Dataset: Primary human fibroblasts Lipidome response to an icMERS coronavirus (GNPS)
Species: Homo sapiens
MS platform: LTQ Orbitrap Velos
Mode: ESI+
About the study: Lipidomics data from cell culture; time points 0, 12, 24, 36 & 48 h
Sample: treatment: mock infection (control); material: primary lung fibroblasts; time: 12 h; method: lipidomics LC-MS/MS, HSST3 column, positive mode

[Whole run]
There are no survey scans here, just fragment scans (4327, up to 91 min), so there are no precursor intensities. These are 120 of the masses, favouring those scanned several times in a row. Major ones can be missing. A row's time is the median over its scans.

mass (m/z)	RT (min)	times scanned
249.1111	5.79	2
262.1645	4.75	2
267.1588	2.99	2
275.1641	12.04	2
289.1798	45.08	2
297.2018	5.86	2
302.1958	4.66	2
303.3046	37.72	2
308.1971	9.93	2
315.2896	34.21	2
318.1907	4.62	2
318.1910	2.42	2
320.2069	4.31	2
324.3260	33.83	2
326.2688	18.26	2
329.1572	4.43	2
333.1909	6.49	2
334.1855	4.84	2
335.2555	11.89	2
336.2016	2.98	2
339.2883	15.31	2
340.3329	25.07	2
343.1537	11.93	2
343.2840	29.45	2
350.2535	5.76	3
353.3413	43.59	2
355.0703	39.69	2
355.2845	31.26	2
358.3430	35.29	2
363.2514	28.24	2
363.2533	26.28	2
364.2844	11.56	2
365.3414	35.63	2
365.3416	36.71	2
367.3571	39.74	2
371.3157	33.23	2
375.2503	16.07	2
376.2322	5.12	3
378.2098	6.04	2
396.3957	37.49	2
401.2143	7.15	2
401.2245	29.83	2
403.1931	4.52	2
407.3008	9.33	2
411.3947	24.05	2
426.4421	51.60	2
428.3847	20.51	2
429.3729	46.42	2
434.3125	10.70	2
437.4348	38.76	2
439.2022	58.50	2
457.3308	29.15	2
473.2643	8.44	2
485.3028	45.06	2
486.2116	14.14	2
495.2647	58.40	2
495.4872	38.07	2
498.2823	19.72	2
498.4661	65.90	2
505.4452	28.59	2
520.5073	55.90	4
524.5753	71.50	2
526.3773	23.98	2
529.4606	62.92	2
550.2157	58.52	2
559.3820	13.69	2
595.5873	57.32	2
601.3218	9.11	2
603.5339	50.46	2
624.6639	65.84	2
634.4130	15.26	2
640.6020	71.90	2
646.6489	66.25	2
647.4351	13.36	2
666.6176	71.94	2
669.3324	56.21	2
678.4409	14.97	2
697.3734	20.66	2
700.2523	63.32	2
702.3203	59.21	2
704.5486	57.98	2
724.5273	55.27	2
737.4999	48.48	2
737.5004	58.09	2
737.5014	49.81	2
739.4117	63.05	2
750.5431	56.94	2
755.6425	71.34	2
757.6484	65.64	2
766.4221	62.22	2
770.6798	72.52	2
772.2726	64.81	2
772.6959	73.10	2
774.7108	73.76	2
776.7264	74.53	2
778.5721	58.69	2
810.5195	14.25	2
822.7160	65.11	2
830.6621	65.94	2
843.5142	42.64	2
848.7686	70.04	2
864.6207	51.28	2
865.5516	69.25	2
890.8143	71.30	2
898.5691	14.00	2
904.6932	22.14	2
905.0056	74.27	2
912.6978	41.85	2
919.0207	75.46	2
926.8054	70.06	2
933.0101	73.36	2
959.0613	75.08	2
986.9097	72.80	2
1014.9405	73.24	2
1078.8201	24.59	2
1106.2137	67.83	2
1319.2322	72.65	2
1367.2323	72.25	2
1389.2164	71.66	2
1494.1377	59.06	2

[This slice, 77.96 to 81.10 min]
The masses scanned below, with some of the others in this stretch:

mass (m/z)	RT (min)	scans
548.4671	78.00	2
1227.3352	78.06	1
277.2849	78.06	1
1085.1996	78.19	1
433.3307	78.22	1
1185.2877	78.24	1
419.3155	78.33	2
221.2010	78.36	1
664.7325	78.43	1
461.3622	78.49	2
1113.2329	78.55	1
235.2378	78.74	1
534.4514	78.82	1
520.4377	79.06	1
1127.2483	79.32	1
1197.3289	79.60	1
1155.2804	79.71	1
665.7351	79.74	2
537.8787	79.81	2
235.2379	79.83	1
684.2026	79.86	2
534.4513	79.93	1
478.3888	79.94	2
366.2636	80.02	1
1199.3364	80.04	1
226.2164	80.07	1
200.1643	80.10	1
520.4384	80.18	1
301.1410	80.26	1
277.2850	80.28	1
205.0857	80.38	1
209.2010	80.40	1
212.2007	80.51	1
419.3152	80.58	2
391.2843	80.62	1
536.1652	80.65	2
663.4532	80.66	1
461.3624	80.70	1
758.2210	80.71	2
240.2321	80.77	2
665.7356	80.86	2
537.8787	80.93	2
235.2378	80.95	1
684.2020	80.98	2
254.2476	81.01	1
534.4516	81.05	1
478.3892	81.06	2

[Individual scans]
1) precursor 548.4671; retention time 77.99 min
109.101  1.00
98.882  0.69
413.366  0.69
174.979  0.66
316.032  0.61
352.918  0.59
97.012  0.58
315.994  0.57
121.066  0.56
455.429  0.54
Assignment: Tentative composition C34H62NO4+. A better scan would help confirm this.

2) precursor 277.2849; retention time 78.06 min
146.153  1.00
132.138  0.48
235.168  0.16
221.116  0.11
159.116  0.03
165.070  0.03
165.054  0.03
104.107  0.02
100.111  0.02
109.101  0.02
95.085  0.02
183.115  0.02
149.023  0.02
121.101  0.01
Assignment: Small ions: 146.153 C8H20NO+, 132.138 C7H18NO+.

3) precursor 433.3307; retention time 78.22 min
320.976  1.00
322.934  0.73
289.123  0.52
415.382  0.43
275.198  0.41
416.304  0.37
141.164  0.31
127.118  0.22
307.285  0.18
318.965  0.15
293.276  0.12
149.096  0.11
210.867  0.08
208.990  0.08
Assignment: Precursor loses NH3 to 416.304. Small ions: 141.164 C10H21+.

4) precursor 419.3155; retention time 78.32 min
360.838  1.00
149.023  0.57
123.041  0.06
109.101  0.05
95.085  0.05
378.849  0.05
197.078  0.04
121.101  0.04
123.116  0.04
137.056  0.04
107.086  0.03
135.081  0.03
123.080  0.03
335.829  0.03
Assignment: Likely formula C26H42O4 ([M+H]+, ion C26H43O4+). Some main peaks are unassigned, so the spectrum may be mixed.

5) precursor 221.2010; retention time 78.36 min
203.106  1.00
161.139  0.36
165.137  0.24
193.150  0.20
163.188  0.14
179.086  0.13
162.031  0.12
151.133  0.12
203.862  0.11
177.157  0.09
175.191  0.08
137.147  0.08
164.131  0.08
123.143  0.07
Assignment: Precursor loses C4H8 to 165.137.

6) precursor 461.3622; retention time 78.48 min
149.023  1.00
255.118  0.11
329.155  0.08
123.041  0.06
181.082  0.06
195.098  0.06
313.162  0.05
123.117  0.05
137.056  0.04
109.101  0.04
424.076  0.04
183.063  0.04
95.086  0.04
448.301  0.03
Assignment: Likely formula C29H48O4 ([M+H]+, ion C29H49O4+). Estimated probability 0.78. Class: Benzene and substituted derivatives. A better scan would help confirm this.
Chance of each structure for C29H48O4 [M+H]+: 1-O-decyl 2-O-undecyl benzene-1,2-dicarboxylate, CCCCCCCCCCCOC(=O)c1ccccc1C(=O)OCCCCCCCCCC: 11% | 2-henicosoxycarbonylbenzoic acid, CCCCCCCCCCCCCCCCCCCCCOC(=O)c1ccccc1C(=O)O: 10% | something else: 79%
Peak formulas, by exact mass: 123.117 = C9H15+ | 149.023 = C8H5O3+

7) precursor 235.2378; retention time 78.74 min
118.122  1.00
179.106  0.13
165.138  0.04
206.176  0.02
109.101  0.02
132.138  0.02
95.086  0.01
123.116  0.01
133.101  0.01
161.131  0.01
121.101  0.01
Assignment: Ion formula C12H31N2O2+; adduct and structure open. Estimated probability 0.97.
Peak formulas, by exact mass: 118.122 = C6H16NO+ loss of C6H15NO

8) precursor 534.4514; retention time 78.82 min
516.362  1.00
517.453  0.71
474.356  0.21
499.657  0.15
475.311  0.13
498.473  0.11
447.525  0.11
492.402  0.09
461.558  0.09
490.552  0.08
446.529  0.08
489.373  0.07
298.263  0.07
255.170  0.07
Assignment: Tentative composition C33H60NO4+.

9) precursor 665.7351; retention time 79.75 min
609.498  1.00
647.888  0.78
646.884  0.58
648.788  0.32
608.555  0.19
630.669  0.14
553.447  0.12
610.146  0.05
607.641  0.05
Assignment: Reads as inorganic or metal-containing ion. A better scan would help confirm this. Estimated probability 0.77.

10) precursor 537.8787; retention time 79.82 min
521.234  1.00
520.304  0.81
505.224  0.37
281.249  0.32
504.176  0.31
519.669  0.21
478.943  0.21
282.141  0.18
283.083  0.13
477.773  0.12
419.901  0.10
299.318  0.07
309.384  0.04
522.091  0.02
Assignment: Reads as inorganic or metal-containing ion. A better scan would help confirm this. Estimated probability 0.78.

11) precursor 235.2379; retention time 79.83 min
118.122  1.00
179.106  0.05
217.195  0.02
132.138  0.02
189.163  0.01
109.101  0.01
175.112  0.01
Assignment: Ion formula C12H31N2O2+; adduct and structure open. Estimated probability 0.97.
Peak formulas, by exact mass: 118.122 = C6H16NO+ loss of C6H15NO

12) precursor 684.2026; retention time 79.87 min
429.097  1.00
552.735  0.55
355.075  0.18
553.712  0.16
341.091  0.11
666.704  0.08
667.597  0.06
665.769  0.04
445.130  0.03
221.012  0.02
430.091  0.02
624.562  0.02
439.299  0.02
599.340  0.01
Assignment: Reads as siloxane background ion. A better scan would help confirm this. Estimated probability 0.93.

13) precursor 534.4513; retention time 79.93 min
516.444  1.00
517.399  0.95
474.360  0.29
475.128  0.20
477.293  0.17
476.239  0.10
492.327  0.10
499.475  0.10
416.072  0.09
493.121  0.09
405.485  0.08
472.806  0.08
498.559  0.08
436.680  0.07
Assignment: Tentative composition C33H60NO4+.

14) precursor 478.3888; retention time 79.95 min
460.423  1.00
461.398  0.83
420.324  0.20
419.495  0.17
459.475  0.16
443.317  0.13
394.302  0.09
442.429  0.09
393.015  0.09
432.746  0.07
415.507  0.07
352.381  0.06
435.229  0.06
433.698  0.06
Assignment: Tentative composition C29H52NO4+. A better scan would help confirm this. Some main peaks are unassigned, so the spectrum may be mixed.

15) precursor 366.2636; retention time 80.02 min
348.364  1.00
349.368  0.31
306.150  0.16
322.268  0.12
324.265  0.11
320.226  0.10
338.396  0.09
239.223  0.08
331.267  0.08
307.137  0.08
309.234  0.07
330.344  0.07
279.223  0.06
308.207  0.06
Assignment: Tentative composition C21H36NO4+. A better scan would help confirm this. Some main peaks are unassigned, so the spectrum may be mixed.

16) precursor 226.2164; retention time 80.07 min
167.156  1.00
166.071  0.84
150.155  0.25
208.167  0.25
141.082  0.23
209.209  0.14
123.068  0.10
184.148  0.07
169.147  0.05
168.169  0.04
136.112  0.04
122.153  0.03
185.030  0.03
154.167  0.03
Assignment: Tentative composition C14H28NO+. A better scan would help confirm this. Some main peaks are unassigned, so the spectrum may be mixed.

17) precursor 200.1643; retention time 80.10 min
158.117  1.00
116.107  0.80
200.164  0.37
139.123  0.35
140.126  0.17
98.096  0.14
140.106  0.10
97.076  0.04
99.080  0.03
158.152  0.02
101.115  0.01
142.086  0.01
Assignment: Likely formula C11H21NO2 ([M+H]+, ion C11H22NO2+). Estimated probability 0.74.
Peak formulas, by exact mass: 98.096 = C6H12N+ loss of C5H10O2 | 116.107 = C6H14NO+ loss of C5H8O | 140.106 = C8H14NO+ loss of C3H8O | 158.117 = C8H16NO2+ loss of C3H6 | 200.164 = C11H22NO2+ precursor

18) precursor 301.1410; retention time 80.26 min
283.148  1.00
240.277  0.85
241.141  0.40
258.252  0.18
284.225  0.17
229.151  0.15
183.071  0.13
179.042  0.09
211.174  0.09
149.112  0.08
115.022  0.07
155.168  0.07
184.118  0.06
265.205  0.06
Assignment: Tentative composition C16H22NaO4+. A better scan would help confirm this.

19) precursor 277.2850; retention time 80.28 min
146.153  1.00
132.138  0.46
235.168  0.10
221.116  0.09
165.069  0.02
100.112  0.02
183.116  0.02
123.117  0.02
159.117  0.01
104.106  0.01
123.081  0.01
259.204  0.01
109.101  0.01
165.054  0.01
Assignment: Small ions: 146.153 C8H20NO+, 132.138 C7H18NO+.

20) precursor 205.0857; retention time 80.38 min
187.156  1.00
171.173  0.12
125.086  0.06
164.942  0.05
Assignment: Tentative composition C12H13O3+. Some main peaks are unassigned, so the spectrum may be mixed.

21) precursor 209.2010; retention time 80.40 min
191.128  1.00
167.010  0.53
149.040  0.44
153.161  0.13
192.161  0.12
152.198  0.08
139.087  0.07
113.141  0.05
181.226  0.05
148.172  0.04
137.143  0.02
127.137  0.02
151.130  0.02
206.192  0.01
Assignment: Ion formula C13H25N2+; adduct and structure open. A better scan would help confirm this. Some main peaks are unassigned, so the spectrum may be mixed.

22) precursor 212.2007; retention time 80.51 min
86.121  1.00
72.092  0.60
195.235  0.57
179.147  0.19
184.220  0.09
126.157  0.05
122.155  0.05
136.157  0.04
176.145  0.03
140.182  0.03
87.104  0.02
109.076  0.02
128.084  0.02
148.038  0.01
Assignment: Tentative composition C13H26NO+. Some main peaks are unassigned, so the spectrum may be mixed.

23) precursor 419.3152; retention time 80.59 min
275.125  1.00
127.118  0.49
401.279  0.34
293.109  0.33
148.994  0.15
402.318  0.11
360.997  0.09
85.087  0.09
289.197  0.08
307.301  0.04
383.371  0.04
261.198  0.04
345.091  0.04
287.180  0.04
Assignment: Tentative composition C26H43O4+. A better scan would help confirm this. Some main peaks are unassigned, so the spectrum may be mixed.

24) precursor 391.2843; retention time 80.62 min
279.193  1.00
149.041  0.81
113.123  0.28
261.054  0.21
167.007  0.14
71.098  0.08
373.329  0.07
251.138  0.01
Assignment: Tentative composition C24H39O4+. A better scan would help confirm this. Some main peaks are unassigned, so the spectrum may be mixed.

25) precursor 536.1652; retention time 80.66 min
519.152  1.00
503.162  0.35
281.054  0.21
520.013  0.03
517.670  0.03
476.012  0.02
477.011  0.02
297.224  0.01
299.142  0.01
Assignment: Reads as siloxane background ion. A better scan would help confirm this. Estimated probability 0.93.

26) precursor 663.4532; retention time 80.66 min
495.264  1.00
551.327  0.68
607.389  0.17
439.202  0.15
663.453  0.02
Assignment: Likely Tris(2,4-di-tert-butylphenyl)phosphate, CC(C)(C)c1ccc(OP(=O)(Oc2ccc(C(C)(C)C)cc2C(C)(C)C)Oc2ccc(C(C)(C)C)cc2C(C)(C)C)c(C(C)(C)C)c1 or a close isomer (C42H63O4P, [M+H]+). Estimated probability 0.75. Class: Organic phosphoric acids and derivatives.
Chance of each structure for C42H63O4P [M+H]+: Tris(2,4-di-tert-butylphenyl)phosphate, CC(C)(C)c1ccc(OP(=O)(Oc2ccc(C(C)(C)C)cc2C(C)(C)C)Oc2ccc(C(C)(C)C)cc2C(C)(C)C)c(C(C)(C)C)c1: 49% | tris(3,5-ditert-butylphenyl) phosphate, CC(C)(C)c1cc(OP(=O)(Oc2cc(C(C)(C)C)cc(C(C)(C)C)c2)Oc2cc(C(C)(C)C)cc(C(C)(C)C)c2)cc(C(C)(C)C)c1: 4% | something else: 47%
Peak formulas, by exact mass: 439.202 = C26H32O4P+ | 495.264 = C30H40O4P+ loss of C12H24 | 551.327 = C34H48O4P+ loss of C8H16 | 607.389 = C38H56O4P+ loss of C4H8 | 663.453 = C42H64O4P+ precursor

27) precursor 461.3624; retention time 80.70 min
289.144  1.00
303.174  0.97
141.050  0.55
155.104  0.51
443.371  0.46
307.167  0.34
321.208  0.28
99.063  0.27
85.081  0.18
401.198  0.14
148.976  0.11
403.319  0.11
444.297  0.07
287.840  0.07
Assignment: Tentative composition C29H49O4+. A better scan would help confirm this. Some main peaks are unassigned, so the spectrum may be mixed.

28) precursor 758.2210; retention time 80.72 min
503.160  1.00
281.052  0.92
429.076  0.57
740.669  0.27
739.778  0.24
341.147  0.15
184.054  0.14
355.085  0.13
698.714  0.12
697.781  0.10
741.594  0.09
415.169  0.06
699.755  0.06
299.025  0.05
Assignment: Reads as siloxane background ion. A better scan would help confirm this. Estimated probability 0.93.

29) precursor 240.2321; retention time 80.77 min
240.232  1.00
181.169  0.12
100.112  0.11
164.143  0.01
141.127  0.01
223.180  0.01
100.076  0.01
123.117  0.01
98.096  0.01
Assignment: Tentative composition C15H30NO+.

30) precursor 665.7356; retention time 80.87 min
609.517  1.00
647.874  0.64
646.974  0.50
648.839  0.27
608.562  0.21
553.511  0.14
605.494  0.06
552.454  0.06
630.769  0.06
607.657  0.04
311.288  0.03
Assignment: Reads as inorganic or metal-containing ion. Estimated probability 0.80.

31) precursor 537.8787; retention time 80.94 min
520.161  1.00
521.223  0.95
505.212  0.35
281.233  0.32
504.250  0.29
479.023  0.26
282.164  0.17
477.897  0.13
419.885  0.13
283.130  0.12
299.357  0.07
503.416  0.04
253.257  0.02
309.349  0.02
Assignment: Reads as inorganic or metal-containing ion. A better scan would help confirm this. Estimated probability 0.78.

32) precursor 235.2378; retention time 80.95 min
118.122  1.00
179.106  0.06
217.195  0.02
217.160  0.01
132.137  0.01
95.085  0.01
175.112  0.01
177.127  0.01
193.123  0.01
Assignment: Ion formula C12H31N2O2+; adduct and structure open. Estimated probability 0.97.
Peak formulas, by exact mass: 118.122 = C6H16NO+ loss of C6H15NO

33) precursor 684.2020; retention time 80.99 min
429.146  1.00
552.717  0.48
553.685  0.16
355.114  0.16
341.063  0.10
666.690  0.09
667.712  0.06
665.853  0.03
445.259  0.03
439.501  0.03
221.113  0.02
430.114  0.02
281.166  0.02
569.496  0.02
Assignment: Reads as siloxane background ion. A better scan would help confirm this. Estimated probability 0.93.

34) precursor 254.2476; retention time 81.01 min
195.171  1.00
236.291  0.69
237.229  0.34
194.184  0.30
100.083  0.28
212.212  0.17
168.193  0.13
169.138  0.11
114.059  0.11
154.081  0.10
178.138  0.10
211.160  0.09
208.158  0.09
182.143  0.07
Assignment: Tentative composition C16H32NO+. Some main peaks are unassigned, so the spectrum may be mixed.

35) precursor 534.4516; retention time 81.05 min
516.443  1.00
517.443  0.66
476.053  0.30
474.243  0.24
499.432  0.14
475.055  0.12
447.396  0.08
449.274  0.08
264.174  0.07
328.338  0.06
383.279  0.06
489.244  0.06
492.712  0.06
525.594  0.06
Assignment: Tentative composition C33H60NO4+.

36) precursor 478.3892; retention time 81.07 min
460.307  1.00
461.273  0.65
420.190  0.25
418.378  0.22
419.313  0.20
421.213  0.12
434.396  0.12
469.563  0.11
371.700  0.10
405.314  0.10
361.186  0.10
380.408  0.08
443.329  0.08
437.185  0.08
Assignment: Tentative composition C29H52NO4+. A better scan would help confirm this. Some main peaks are unassigned, so the spectrum may be mixed.

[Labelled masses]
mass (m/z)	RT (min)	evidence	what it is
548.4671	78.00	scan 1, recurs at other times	tentatively C34H62NO4+ (perhaps background, or a peak's tail)
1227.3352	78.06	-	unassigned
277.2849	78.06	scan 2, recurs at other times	unassigned (perhaps background, or a peak's tail)
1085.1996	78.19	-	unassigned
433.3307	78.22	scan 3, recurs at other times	unassigned (perhaps background, or a peak's tail)
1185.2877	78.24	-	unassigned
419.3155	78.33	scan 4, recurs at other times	probably C26H42O4 [M+H]+ (the spectrum may be mixed) (perhaps background, or a peak's tail)
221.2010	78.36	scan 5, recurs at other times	unassigned (perhaps background, or a peak's tail)
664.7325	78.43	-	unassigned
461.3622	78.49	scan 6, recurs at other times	probably C29H48O4 [M+H]+ (perhaps background, or a peak's tail)
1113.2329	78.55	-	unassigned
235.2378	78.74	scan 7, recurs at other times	C12H31N2O2+ (perhaps background, or a peak's tail)
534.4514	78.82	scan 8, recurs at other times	tentatively C33H60NO4+ (perhaps background, or a peak's tail)
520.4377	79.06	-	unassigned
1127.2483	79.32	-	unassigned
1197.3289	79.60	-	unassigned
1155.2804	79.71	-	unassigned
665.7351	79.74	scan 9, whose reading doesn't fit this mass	unassigned
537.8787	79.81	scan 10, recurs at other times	probably an inorganic or metal-containing ion (perhaps background, or a peak's tail)
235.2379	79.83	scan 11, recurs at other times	C12H31N2O2+ (perhaps background, or a peak's tail)
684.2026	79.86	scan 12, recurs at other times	probably a siloxane background ion (perhaps background, or a peak's tail)
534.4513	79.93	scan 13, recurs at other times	tentatively C33H60NO4+ (perhaps background, or a peak's tail)
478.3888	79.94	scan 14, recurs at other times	tentatively C29H52NO4+ (the spectrum may be mixed) (perhaps background, or a peak's tail)
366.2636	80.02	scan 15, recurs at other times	tentatively C21H36NO4+ (the spectrum may be mixed) (perhaps background, or a peak's tail)
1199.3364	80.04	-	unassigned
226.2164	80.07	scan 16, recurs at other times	tentatively C14H28NO+ (the spectrum may be mixed) (perhaps background, or a peak's tail)
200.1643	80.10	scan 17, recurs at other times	probably C11H21NO2 [M+H]+ (perhaps background, or a peak's tail)
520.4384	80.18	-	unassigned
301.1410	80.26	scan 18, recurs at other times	tentatively C16H22NaO4+ (perhaps background, or a peak's tail)
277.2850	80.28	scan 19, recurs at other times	unassigned (perhaps background, or a peak's tail)
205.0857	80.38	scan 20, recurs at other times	tentatively C12H13O3+ (the spectrum may be mixed) (perhaps background, or a peak's tail)
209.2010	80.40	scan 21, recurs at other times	probably C13H25N2+ (the spectrum may be mixed) (perhaps background, or a peak's tail)
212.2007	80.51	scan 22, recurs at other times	tentatively C13H26NO+ (the spectrum may be mixed) (perhaps background, or a peak's tail)
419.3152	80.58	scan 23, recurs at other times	tentatively C26H43O4+ (the spectrum may be mixed) (perhaps background, or a peak's tail)
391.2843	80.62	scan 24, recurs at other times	tentatively C24H39O4+ (the spectrum may be mixed) (perhaps background, or a peak's tail)
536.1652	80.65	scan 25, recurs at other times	probably a siloxane background ion (perhaps background, or a peak's tail)
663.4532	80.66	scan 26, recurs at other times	likely Tris(2,4-di-tert-butylphenyl)phosphate or an isomer, C42H63O4P [M+H]+, usually a lab contaminant (perhaps background, or a peak's tail)
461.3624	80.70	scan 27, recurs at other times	tentatively C29H49O4+ (the spectrum may be mixed) (perhaps background, or a peak's tail)
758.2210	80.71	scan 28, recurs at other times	probably a siloxane background ion (perhaps background, or a peak's tail)
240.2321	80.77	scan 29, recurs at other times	tentatively C15H30NO+ (perhaps background, or a peak's tail)
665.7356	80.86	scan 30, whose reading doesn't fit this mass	unassigned
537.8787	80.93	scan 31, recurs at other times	probably an inorganic or metal-containing ion (perhaps background, or a peak's tail)
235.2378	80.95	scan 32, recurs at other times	C12H31N2O2+ (perhaps background, or a peak's tail)
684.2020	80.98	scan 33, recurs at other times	probably a siloxane background ion (perhaps background, or a peak's tail)
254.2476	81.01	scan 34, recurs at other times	tentatively C16H32NO+ (the spectrum may be mixed) (perhaps background, or a peak's tail)
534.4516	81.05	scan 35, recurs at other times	tentatively C33H60NO4+ (perhaps background, or a peak's tail)
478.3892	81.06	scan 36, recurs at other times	tentatively C29H52NO4+ (the spectrum may be mixed) (perhaps background, or a peak's tail)